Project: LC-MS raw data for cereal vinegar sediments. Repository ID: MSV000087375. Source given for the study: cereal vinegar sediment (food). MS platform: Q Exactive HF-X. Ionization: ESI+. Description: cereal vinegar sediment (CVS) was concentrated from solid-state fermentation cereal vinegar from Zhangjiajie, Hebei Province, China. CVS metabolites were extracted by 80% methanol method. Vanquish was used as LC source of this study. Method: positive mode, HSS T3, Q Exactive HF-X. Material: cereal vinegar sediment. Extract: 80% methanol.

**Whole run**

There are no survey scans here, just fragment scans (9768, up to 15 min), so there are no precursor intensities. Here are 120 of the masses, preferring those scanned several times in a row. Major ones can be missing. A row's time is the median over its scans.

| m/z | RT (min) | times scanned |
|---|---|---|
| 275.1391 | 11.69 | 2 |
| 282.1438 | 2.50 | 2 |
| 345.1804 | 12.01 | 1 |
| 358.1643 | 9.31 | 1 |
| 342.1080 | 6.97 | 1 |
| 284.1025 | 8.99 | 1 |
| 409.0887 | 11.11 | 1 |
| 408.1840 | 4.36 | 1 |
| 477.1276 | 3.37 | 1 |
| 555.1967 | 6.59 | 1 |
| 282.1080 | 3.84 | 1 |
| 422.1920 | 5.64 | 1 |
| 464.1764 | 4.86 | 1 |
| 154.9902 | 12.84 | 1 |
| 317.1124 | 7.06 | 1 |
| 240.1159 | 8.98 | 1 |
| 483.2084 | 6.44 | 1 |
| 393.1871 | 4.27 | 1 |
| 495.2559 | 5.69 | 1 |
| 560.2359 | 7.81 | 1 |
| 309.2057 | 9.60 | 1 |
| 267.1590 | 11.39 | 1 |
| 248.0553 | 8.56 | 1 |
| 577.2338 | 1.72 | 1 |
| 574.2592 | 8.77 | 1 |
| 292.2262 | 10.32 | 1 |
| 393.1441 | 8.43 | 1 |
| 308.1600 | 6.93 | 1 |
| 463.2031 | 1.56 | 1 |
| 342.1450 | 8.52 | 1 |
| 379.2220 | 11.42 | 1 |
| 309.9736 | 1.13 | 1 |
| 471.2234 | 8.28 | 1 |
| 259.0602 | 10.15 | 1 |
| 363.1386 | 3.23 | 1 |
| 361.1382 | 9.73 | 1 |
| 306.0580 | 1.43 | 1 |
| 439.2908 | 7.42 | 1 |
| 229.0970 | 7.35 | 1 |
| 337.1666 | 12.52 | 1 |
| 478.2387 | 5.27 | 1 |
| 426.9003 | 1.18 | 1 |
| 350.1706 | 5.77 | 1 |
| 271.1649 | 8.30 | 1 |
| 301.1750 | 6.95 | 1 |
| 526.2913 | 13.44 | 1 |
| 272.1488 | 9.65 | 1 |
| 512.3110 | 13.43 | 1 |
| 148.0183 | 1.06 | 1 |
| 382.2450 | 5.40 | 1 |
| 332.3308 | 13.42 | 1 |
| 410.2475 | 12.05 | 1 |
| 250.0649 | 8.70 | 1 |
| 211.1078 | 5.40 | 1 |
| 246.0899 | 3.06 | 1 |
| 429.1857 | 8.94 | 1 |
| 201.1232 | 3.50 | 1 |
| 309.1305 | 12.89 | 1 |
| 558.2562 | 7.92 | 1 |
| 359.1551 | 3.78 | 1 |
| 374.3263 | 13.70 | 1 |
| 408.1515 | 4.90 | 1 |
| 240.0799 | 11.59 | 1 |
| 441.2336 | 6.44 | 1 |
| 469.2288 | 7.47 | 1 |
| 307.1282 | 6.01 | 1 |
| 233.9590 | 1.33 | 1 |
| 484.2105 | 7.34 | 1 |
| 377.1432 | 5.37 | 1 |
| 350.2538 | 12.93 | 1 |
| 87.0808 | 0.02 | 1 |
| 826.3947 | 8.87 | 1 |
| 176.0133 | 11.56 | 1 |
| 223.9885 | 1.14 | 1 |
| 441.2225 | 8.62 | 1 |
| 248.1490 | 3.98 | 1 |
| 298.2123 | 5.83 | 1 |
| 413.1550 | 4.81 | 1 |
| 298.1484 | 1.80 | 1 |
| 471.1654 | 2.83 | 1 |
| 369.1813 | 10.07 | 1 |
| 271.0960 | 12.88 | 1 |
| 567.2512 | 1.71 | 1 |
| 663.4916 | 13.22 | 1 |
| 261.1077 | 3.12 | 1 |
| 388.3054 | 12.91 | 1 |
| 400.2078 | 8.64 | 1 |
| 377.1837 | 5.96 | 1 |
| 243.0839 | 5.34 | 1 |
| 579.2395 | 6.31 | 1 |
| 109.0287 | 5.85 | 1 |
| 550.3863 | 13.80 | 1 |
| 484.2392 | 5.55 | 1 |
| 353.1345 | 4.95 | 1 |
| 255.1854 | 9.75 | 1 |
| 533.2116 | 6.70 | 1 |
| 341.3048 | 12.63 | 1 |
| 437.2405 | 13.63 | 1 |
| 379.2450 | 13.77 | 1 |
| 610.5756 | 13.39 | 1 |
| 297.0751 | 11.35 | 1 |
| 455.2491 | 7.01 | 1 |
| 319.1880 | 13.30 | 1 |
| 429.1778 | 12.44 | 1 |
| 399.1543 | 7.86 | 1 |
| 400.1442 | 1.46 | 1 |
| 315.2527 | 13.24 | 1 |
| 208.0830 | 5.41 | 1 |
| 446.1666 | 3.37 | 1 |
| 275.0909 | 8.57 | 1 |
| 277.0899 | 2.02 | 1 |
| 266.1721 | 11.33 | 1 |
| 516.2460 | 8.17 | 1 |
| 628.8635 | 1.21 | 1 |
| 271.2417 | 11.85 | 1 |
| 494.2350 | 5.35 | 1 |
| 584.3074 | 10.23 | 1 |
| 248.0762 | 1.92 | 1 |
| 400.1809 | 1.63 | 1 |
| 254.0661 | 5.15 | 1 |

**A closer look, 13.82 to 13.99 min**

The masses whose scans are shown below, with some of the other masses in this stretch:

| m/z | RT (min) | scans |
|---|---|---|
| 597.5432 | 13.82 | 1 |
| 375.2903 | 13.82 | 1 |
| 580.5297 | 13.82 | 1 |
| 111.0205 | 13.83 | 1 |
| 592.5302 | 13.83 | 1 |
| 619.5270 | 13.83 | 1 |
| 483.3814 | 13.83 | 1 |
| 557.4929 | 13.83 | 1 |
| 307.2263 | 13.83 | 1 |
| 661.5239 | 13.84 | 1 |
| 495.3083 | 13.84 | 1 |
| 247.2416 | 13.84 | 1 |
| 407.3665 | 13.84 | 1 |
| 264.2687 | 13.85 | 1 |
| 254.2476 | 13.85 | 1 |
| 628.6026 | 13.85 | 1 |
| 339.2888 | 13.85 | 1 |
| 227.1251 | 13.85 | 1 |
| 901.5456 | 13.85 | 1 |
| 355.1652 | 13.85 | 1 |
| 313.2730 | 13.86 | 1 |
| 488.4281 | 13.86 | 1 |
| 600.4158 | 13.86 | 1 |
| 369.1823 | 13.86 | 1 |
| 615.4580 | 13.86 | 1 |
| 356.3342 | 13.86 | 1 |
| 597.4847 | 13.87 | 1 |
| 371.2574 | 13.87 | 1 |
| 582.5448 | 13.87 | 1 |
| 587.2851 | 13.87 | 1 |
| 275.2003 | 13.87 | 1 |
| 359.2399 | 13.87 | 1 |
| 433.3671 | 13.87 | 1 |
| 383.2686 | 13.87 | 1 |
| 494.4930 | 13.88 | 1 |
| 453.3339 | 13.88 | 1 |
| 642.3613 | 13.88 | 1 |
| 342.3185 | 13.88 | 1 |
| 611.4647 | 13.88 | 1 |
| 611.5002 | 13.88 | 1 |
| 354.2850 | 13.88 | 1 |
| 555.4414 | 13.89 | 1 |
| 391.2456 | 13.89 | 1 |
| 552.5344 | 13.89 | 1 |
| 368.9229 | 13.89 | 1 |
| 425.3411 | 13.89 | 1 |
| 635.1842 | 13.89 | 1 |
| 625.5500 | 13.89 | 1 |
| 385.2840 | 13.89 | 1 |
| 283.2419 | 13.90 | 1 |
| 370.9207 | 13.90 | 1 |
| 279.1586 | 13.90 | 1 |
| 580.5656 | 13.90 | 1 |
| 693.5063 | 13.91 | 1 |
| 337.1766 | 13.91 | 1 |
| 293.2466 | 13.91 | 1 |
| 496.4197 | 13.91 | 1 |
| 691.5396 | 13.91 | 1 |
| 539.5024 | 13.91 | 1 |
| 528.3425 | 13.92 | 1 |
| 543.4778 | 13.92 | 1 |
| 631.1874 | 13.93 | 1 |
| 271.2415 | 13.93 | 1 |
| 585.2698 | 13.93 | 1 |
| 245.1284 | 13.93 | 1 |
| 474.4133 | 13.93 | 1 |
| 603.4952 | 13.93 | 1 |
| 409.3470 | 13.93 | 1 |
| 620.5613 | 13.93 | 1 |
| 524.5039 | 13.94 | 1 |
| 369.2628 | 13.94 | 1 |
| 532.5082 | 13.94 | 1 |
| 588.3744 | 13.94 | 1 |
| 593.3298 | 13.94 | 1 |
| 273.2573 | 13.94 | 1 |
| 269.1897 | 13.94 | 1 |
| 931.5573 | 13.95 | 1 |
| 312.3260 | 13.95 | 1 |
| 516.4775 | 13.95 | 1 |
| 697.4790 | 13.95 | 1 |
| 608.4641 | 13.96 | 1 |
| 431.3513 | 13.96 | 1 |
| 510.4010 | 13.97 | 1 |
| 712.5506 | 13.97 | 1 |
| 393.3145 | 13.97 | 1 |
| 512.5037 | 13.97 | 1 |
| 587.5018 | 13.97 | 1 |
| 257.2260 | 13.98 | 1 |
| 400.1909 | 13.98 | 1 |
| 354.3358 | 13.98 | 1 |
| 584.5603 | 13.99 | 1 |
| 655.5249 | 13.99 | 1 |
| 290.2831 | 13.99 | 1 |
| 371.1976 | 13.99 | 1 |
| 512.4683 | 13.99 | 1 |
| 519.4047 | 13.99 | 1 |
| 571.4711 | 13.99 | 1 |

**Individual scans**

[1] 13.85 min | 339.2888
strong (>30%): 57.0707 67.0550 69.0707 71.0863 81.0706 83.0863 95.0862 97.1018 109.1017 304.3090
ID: Ion formula C21H39O3+; adduct and structure open. Confidence 1.00. Likely class: Glycerolipids.
Annotated peaks: 57.0707 C4H9+; 67.0550 C5H7+; 69.0707 C5H9+; 71.0863 C5H11+; 81.0706 C6H9+; 83.0863 C6H11+; 95.0862 C7H11+; 97.1018 C7H13+; 109.1017 C8H13+

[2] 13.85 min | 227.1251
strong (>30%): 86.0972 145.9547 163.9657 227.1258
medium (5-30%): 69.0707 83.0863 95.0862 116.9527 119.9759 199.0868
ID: By mass alone: 83.0863 C6H11+, 69.0707 C5H9+. Formula: undetermined. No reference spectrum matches.

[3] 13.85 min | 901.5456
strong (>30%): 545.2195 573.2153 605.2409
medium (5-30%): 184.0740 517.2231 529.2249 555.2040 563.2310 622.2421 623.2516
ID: C55H73N4O7+; most likely C55H72N4O7 as [M+H]+. No structure assigned. Confidence 0.83. Likely class: Tetrapyrroles and derivatives.
Annotated peaks: 545.2195 C33H29N4O4+; 563.2310 C33H31N4O5+; 573.2153 C34H29N4O5+; 605.2409 C35H33N4O6+; 623.2516 C35H35N4O7+

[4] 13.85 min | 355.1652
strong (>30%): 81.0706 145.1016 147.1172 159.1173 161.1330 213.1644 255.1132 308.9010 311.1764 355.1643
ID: Mass differences fit CO2 to 311.1764. Formula candidates: C20H23N2O4+ 0.54. Top candidate: [M+H]+ of C20H22N2O4. Assuming C20H23N2O4+: peaks explained: 311.1764 C19H23N2O2+, 255.1132 C15H15N2O2+, 213.1644 C16H21+, 161.1330 C12H17+, 159.1173 C12H15+, 147.1172 C11H15+, 145.1016 C11H13+, 81.0706 C6H9+. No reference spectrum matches.

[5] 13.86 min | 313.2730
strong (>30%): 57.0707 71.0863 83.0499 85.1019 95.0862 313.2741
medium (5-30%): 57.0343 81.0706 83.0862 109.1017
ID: Likely the lipid MG 16:0 (C19H38O4, [M+H-H2O]+). Confidence 0.83.
Annotated peaks: 57.0343 C3H5O+; 57.0707 C4H9+; 71.0863 C5H11+; 81.0706 C6H9+; 83.0499 C5H7O+; 83.0862 C6H11+; 85.1019 C6H13+; 95.0862 C7H11+; 109.1017 C8H13+; 313.2741 C19H37O3+ precursor

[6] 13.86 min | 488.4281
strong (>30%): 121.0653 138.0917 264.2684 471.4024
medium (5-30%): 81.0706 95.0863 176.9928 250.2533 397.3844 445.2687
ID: By mass alone: 138.0917 C8H12NO+, 121.0653 C8H9O+, 95.0863 C7H11+, 81.0706 C6H9+. Formula: undetermined. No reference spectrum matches.

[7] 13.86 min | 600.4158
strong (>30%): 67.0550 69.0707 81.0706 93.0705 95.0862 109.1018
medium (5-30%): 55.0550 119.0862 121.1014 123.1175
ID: By mass alone: 123.1175 C9H15+, 121.1014 C9H13+, 119.0862 C9H11+, 109.1018 C8H13+, 95.0862 C7H11+, 93.0705 C7H9+, 81.0706 C6H9+, 69.0707 C5H9+, 67.0550 C5H7+. Formula: undetermined. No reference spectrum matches.

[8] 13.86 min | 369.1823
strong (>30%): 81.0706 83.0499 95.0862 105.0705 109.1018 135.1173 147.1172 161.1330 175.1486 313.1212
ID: Mass differences fit C4H8 to 313.1212. Formula candidates: C19H30O5P+ 0.71. Top candidate: [M+H]+ of C19H29O5P. Assuming C19H30O5P+: assigned product ions: 313.1212 C15H22O5P+, 175.1486 C13H19+, 161.1330 C12H17+, 147.1172 C11H15+, 135.1173 C10H15+, 109.1018 C8H13+, 105.0705 C8H9+, 95.0862 C7H11+, 83.0499 C5H7O+, 81.0706 C6H9+. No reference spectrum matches.

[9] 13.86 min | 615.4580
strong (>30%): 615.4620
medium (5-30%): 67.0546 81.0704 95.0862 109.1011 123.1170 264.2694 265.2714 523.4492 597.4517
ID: Mass differences fit H2O to 597.4517. By mass alone: 123.1170 C9H15+, 95.0862 C7H11+, 81.0704 C6H9+, 67.0546 C5H7+. Formula candidates: C33H63N2O8+ 0.18. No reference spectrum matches.

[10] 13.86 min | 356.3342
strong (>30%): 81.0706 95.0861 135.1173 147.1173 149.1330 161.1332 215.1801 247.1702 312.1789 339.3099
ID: Mass differences fit NH3 to 339.3099. By mass alone: 149.1330 C11H17+, 147.1173 C11H15+, 135.1173 C10H15+, 95.0861 C7H11+, 81.0706 C6H9+. Formula: undetermined. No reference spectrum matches.

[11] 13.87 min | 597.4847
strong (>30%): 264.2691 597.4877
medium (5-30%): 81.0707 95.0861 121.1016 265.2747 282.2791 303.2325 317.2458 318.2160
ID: C37H66NaO4+; most likely C37H66O4 as [M+Na]+. No structure assigned. This scan alone may not settle the call. Confidence 0.80.
Candidates for C37H66O4 [M+Na]+, with the chance of each: CCC=CCC=CCC=CCCCCCCCC(=O)OC(CCCCCCCCCC)CCCCCCCC(=O)O, p=0.12; 8-[(Z)-nonadec-9-enoyl]oxyoctadeca-9,12-dienoic acid, CCCCCC=CCC=CC(CCCCCCC(=O)O)OC(=O)CCCCCCCC=CCCCCCCCCC, p=0.05; other, p=0.83
Annotated peaks: 81.0707 C6H9+; 95.0861 C7H11+; 121.1016 C9H13+; 303.2325 C20H31O2+; 317.2458 C19H34NaO2+; 597.4877 C37H66NaO4+ precursor

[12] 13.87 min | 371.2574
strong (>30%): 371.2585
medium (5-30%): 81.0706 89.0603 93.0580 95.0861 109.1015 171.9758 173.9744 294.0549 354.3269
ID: Tentative composition C24H35O3+. Confidence 0.81.
Annotated peaks: 81.0706 C6H9+; 95.0861 C7H11+; 109.1015 C8H13+; 371.2585 C24H35O3+ precursor

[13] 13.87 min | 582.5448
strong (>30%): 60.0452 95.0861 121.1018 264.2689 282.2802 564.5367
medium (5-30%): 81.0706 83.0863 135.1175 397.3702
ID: C36H72NO4+; most likely C36H71NO4 as [M+H]+. No structure assigned. Confidence 0.95.
Annotated peaks: 60.0452 C2H6NO+; 81.0706 C6H9+; 83.0863 C6H11+; 95.0861 C7H11+; 121.1018 C9H13+; 135.1175 C10H15+; 264.2689 C18H34N+; 282.2802 C18H36NO+; 397.3702 C25H49O3+; 564.5367 C36H70NO3+ loss of H2O

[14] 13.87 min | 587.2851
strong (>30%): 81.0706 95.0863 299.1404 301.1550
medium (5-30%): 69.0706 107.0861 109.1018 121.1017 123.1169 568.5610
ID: By mass alone: 123.1169 C9H15+, 121.1017 C9H13+, 109.1018 C8H13+, 107.0861 C8H11+, 95.0863 C7H11+, 81.0706 C6H9+, 69.0706 C5H9+. Formula: undetermined. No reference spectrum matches.

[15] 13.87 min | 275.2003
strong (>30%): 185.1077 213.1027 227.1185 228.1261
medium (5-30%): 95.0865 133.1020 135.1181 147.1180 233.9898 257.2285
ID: By mass alone: 133.1020 C10H13+. Formula: undetermined. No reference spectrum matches.

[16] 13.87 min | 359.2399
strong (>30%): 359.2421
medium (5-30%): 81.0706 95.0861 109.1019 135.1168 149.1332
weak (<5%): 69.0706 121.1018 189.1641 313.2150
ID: By mass alone: 149.1332 C11H17+, 121.1018 C9H13+, 109.1019 C8H13+, 95.0861 C7H11+, 81.0706 C6H9+, 69.0706 C5H9+. Formula: undetermined. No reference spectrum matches.

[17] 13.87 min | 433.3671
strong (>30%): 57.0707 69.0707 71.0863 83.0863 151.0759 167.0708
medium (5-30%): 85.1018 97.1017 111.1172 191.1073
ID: By mass alone: 111.1172 C8H15+, 97.1017 C7H13+, 85.1018 C6H13+, 83.0863 C6H11+, 71.0863 C5H11+, 69.0707 C5H9+. Formula: undetermined. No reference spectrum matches.

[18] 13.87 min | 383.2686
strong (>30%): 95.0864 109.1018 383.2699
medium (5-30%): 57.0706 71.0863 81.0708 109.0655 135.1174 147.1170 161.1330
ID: By mass alone: 161.1330 C12H17+, 147.1170 C11H15+, 135.1174 C10H15+, 109.1018 C8H13+, 109.0655 C7H9O+, 95.0864 C7H11+, 71.0863 C5H11+, 57.0706 C4H9+. Formula: undetermined. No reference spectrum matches.

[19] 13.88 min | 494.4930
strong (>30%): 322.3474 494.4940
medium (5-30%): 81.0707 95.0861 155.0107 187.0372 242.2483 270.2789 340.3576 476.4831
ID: Likely the lipid Cer 32:0;O2 (C32H65NO3, [M+H-H2O]+). Confidence 0.87.
Annotated peaks: 81.0707 C6H9+; 95.0861 C7H11+; 242.2483 C15H32NO+; 322.3474 C22H44N+; 476.4831 C32H62NO+ loss of H2O; 494.4940 C32H64NO2+ precursor

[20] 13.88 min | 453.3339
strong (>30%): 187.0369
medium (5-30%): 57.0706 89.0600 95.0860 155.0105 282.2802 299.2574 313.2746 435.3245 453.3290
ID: Tentative composition C28H46NaO3+. Another ion of the same compound would help confirm this. Confidence 0.83.
Annotated peaks: 57.0706 C4H9+; 95.0860 C7H11+; 187.0369 C9H8NaO3+; 313.2746 C19H37O3+; 435.3245 C28H44NaO2+ loss of H2O

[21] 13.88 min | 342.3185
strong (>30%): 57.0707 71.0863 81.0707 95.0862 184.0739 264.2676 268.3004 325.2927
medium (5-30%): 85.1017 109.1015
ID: Mass differences fit NH3 to 325.2927. By mass alone: 109.1015 C8H13+, 95.0862 C7H11+, 85.1017 C6H13+, 81.0707 C6H9+, 71.0863 C5H11+. Formula: undetermined. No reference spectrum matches.

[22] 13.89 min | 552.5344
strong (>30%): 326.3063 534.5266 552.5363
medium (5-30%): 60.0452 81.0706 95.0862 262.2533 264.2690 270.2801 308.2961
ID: Ion formula C35H70NO3+; adduct and structure open. Confidence 1.00.
Annotated peaks: 60.0452 C2H6NO+; 81.0706 C6H9+; 95.0862 C7H11+; 262.2533 C18H32N+; 264.2690 C18H34N+; 270.2801 C17H36NO+; 308.2961 C20H38NO+; 326.3063 C20H40NO2+; 534.5266 C35H68NO2+ loss of H2O; 552.5363 C35H70NO3+ precursor

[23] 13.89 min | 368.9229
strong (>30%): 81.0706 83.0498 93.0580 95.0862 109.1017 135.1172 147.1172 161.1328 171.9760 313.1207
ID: Tentatively 1,3-bis(4-bromophenyl)urea, O=C(Nc1ccc(Br)cc1)Nc1ccc(Br)cc1 or a related isomer (C13H10Br2N2O, [M+H]+).

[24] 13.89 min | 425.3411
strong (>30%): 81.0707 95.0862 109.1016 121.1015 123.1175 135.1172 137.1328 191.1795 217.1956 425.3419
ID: Ion formula C29H45O2+; adduct and structure open. Confidence 0.90. Likely class: Prenol lipids.
Annotated peaks: 81.0707 C6H9+; 95.0862 C7H11+; 109.1016 C8H13+; 121.1015 C9H13+; 123.1175 C9H15+; 135.1172 C10H15+; 137.1328 C10H17+; 191.1795 C14H23+; 217.1956 C16H25+; 425.3419 C29H45O2+ precursor

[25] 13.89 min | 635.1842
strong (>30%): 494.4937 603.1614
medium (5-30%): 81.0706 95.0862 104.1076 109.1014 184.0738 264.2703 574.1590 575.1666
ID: Mass differences fit CH4O to 603.1614, C2H4O2 to 575.1666. By mass alone: 109.1014 C8H13+, 104.1076 C5H14NO+, 95.0862 C7H11+, 81.0706 C6H9+. Formula: undetermined. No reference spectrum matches.

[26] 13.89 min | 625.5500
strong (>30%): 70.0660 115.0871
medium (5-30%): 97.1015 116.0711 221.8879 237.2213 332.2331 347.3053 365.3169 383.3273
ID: C37H73N2O5+; most likely C37H72N2O5 as [M+H]+. No structure assigned. Confidence 0.95. Likely class: Carboxylic acids and derivatives.
Candidates for C37H72N2O5 [M+H]+, with the chance of each: Ornithine-containing lipid, CC(C)CCCCCCCCCCCC(=O)OC(CCCCCCCCCCCC(C)C)CC(=O)NC(CCCN)C(=O)O, p=0.15; CCCCCCCCCCCCCCC(CC(=O)NC(CCCN)C(=O)O)OC(=O)CCCCCCCCCCCC(C)C (in silico), p=0.06; CCCCCCCCCCCCCCC(=O)OC(CCCCCCCCCCCCCC)CC(=O)NC(CCCN)C(=O)O (in silico), p=0.03; other, p=0.76
Annotated peaks: 70.0660 C4H8N+; 97.1015 C7H13+; 115.0871 C5H11N2O+; 116.0711 C5H10NO2+; 237.2213 C16H29O+; 365.3169 C22H41N2O2+; 383.3273 C22H43N2O3+

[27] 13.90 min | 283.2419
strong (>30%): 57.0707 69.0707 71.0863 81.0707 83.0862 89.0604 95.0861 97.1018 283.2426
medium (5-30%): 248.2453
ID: Tentative composition C21H31+. The call may need more than this one scan. Confidence 0.69.
Annotated peaks: 57.0707 C4H9+; 69.0707 C5H9+; 71.0863 C5H11+; 81.0707 C6H9+; 83.0862 C6H11+; 95.0861 C7H11+; 97.1018 C7H13+; 283.2426 C21H31+ precursor

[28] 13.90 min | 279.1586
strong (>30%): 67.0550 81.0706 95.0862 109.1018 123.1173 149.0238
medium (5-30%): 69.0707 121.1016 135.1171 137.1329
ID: C16H23O4+; most likely C16H22O4 as [M+H]+. No structure assigned. Confidence 0.99.
Annotated peaks: 67.0550 C5H7+; 69.0707 C5H9+; 81.0706 C6H9+; 95.0862 C7H11+; 109.1018 C8H13+; 121.1016 C9H13+; 123.1173 C9H15+; 135.1171 C10H15+; 137.1329 C10H17+; 149.0238 C8H5O3+

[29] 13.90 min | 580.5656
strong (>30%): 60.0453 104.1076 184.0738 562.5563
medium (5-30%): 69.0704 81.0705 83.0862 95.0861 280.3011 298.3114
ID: By mass alone: 104.1076 C5H14NO+, 95.0861 C7H11+, 83.0862 C6H11+, 81.0705 C6H9+, 69.0704 C5H9+. Commonly read as 104.1076 (choline), though other structures fit. Formula: undetermined. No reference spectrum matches.

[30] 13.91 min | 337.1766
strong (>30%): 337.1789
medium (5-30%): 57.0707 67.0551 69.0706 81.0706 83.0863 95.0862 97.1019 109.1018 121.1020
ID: C20H26NaO3+; most likely C20H26O3 as [M+Na]+. No structure assigned. Confidence 0.93.
Annotated peaks: 57.0707 C4H9+; 67.0551 C5H7+; 69.0706 C5H9+; 81.0706 C6H9+; 83.0863 C6H11+; 95.0862 C7H11+; 97.1019 C7H13+; 109.1018 C8H13+; 121.1020 C9H13+; 337.1789 C20H26NaO3+ precursor

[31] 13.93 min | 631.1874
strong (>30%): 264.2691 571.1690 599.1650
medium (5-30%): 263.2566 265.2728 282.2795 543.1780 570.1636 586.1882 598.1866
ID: Mass differences fit CH4O to 599.1650. Formula candidates: C34H34BrF2N4O+ 0.88. Top candidate: [M+H]+ of C34H33BrF2N4O. Assuming C34H34BrF2N4O+: assigned ions: 599.1650 C33H30BrF2N4+, 586.1882 C33H34BrFN3O+, 543.1780 C30H32BrN4O+. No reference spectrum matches.

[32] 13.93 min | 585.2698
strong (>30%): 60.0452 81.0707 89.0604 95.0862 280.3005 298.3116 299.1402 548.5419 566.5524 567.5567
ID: By mass alone: 95.0862 C7H11+, 89.0604 C4H9O2+, 81.0707 C6H9+. Commonly read as 89.0604 (polyethylene glycol unit), though other structures fit. Formula: undetermined. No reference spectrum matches.

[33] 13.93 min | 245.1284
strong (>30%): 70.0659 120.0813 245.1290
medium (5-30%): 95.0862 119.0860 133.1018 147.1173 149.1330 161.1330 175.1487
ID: [M+H]+ of C14H16N2O2; probably cyclo(L-Phe-D-Pro), O=C1NC(Cc2ccccc2)C(=O)N2CCCC12 or a near isomer. Confidence 0.78.
Annotated peaks: 70.0659 C4H8N+; 95.0862 C7H11+; 119.0860 C9H11+; 120.0813 C8H10N+; 133.1018 C10H13+; 147.1173 C11H15+ loss of C3H2N2O2; 149.1330 C11H17+ loss of C3N2O2; 161.1330 C12H17+ loss of C2N2O2; 245.1290 C14H17N2O2+ precursor

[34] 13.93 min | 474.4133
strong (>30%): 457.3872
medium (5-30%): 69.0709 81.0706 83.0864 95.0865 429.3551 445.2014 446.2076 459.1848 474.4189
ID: By mass alone: 81.0706 C6H9+. Formula: undetermined. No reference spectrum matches.

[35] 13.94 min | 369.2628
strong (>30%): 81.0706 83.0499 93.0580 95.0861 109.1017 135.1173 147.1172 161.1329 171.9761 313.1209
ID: Tentative composition C21H37O5+. The call may need more than this one scan. Confidence 0.64.
Annotated peaks: 81.0706 C6H9+; 83.0499 C5H7O+; 95.0861 C7H11+; 109.1017 C8H13+; 135.1173 C10H15+; 147.1172 C11H15+; 161.1329 C12H17+

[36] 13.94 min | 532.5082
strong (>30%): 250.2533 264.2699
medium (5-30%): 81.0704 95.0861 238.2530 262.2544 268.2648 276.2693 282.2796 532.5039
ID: Level 3: Cer 35:2;O2 | C35H67NO3 | [M+H-H2O]+.
Annotated peaks: 81.0704 C6H9+; 95.0861 C7H11+; 238.2530 C16H32N+; 250.2533 C17H32N+; 262.2544 C18H32N+; 264.2699 C18H34N+; 268.2648 C17H34NO+; 276.2693 C19H34N+; 282.2796 C18H36NO+

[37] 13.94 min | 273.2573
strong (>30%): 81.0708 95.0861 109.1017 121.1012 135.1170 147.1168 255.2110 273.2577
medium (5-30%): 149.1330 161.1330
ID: Ion formula C20H33+; adduct and structure open. Confidence 1.00.
Annotated peaks: 81.0708 C6H9+; 95.0861 C7H11+; 109.1017 C8H13+; 121.1012 C9H13+; 135.1170 C10H15+; 147.1168 C11H15+; 149.1330 C11H17+; 161.1330 C12H17+; 273.2577 C20H33+ precursor

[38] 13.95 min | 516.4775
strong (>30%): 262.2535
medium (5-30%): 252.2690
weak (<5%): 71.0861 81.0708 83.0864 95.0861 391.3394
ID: Tentative composition C34H62NO2+. May be an in-source fragment. Confidence 0.76.
Annotated peaks: 252.2690 C17H34N+; 262.2535 C18H32N+

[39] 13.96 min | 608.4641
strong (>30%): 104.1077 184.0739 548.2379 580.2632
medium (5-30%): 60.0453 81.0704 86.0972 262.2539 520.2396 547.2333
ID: Level 3: LPC 24:0 | C32H66NO7P | [M+H]+.
Annotated peaks: 60.0453 C2H6NO+; 81.0704 C6H9+; 86.0972 C5H12N+; 104.1077 C5H14NO+; 184.0739 C5H15NO4P+; 262.2539 C18H32N+

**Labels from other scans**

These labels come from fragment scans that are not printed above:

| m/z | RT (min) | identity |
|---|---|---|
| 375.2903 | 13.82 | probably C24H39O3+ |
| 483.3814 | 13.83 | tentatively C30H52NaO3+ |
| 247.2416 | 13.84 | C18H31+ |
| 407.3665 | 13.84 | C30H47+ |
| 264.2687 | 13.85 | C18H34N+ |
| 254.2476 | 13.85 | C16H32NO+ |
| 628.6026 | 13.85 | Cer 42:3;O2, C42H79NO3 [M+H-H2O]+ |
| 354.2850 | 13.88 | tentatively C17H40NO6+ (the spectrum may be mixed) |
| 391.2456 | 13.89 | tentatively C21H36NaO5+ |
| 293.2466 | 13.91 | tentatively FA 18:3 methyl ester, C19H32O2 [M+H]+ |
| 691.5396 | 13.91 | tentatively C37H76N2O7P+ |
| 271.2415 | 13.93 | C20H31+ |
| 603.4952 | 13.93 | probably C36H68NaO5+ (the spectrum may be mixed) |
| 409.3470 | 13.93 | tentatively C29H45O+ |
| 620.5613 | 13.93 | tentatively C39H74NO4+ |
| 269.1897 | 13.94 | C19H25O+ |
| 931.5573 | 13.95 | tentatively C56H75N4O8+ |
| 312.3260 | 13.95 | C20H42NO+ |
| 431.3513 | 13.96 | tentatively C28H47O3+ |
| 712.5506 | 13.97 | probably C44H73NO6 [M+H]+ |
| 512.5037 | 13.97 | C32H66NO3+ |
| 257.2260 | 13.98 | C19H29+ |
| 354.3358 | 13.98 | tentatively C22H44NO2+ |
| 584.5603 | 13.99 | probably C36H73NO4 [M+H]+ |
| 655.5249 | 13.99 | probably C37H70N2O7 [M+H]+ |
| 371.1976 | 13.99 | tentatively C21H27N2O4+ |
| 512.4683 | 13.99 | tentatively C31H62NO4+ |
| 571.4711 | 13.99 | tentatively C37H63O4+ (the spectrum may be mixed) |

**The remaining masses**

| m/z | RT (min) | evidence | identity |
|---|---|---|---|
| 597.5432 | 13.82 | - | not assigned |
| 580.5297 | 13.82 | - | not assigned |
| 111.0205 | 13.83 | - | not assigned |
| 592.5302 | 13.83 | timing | probably [M+NH4]+ of the molecule that gives 597.4847 (C37H66O4) |
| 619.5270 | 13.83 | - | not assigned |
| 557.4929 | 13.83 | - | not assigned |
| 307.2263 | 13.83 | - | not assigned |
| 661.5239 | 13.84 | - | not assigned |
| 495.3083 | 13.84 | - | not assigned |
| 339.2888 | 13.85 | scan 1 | C21H39O3+ |
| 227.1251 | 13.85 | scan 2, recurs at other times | not assigned (perhaps background, or a peak's tail) |
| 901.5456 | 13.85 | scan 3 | probably C55H72N4O7 [M+H]+ |
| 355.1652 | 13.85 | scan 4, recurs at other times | not assigned (perhaps background, or a peak's tail) |
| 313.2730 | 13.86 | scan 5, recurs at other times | likely MG 16:0, C19H38O4 [M+H-H2O]+ (perhaps background, or a peak's tail) |
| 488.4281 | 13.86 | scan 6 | not assigned |
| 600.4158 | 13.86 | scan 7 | not assigned |
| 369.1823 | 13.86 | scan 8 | not assigned |
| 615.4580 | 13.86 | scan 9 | not assigned |
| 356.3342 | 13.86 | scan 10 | not assigned |
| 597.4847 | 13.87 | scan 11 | probably C37H66O4 [M+Na]+ |
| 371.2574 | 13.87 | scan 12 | tentatively C24H35O3+ |
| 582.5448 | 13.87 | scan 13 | probably C36H71NO4 [M+H]+ |
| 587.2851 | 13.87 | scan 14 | not assigned |
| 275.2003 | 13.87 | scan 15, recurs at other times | not assigned (perhaps background, or a peak's tail) |
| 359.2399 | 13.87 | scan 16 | not assigned |
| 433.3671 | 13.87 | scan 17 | not assigned |
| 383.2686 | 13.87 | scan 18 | not assigned |
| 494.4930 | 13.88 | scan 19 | likely Cer 32:0;O2, C32H65NO3 [M+H-H2O]+ |
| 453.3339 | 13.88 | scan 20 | tentatively C28H46NaO3+ |
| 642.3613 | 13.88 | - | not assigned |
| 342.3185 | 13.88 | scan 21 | not assigned |
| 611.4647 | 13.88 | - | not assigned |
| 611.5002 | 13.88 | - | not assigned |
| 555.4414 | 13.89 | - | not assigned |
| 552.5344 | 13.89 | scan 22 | C35H70NO3+ |
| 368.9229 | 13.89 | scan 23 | tentatively 1,3-bis(4-bromophenyl)urea or an isomer, C13H10Br2N2O [M+H]+ |
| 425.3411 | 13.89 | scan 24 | C29H45O2+ |
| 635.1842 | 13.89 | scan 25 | not assigned |
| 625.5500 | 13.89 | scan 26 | probably C37H72N2O5 [M+H]+ |
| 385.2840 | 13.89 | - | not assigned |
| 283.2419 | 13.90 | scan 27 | tentatively C21H31+ |
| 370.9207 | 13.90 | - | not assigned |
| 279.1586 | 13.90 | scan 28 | probably C16H22O4 [M+H]+ |
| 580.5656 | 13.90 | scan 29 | not assigned |
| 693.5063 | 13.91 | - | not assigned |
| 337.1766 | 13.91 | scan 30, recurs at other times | probably C20H26O3 [M+Na]+ (perhaps background, or a peak's tail) |
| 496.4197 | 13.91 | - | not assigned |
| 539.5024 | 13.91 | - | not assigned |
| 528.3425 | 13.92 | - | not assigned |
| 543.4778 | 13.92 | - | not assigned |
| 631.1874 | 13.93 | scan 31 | not assigned |
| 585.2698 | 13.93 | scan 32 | not assigned |
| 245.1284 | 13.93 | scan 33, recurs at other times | likely cyclo(L-Phe-D-Pro) or an isomer, C14H16N2O2 [M+H]+ (perhaps background, or a peak's tail) |
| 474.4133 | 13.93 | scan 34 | not assigned |
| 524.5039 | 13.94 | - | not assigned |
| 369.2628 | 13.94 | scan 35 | tentatively C21H37O5+ |
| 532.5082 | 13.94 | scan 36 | Cer 35:2;O2, C35H67NO3 [M+H-H2O]+ |
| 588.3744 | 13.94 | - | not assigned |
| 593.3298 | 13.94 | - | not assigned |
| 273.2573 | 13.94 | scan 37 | C20H33+ |
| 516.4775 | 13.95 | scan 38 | tentatively C34H62NO2+ |
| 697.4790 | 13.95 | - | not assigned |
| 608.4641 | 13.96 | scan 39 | LPC 24:0, C32H66NO7P [M+H]+ |
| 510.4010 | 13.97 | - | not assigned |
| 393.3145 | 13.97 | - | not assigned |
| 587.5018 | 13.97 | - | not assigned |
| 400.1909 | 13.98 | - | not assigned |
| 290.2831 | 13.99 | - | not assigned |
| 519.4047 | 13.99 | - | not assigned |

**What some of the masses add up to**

- At 13.87 min, 2 masses probably come from one molecule, C37H66O4: 597.4847 [M+Na]+ and 592.5302 [M+NH4]+.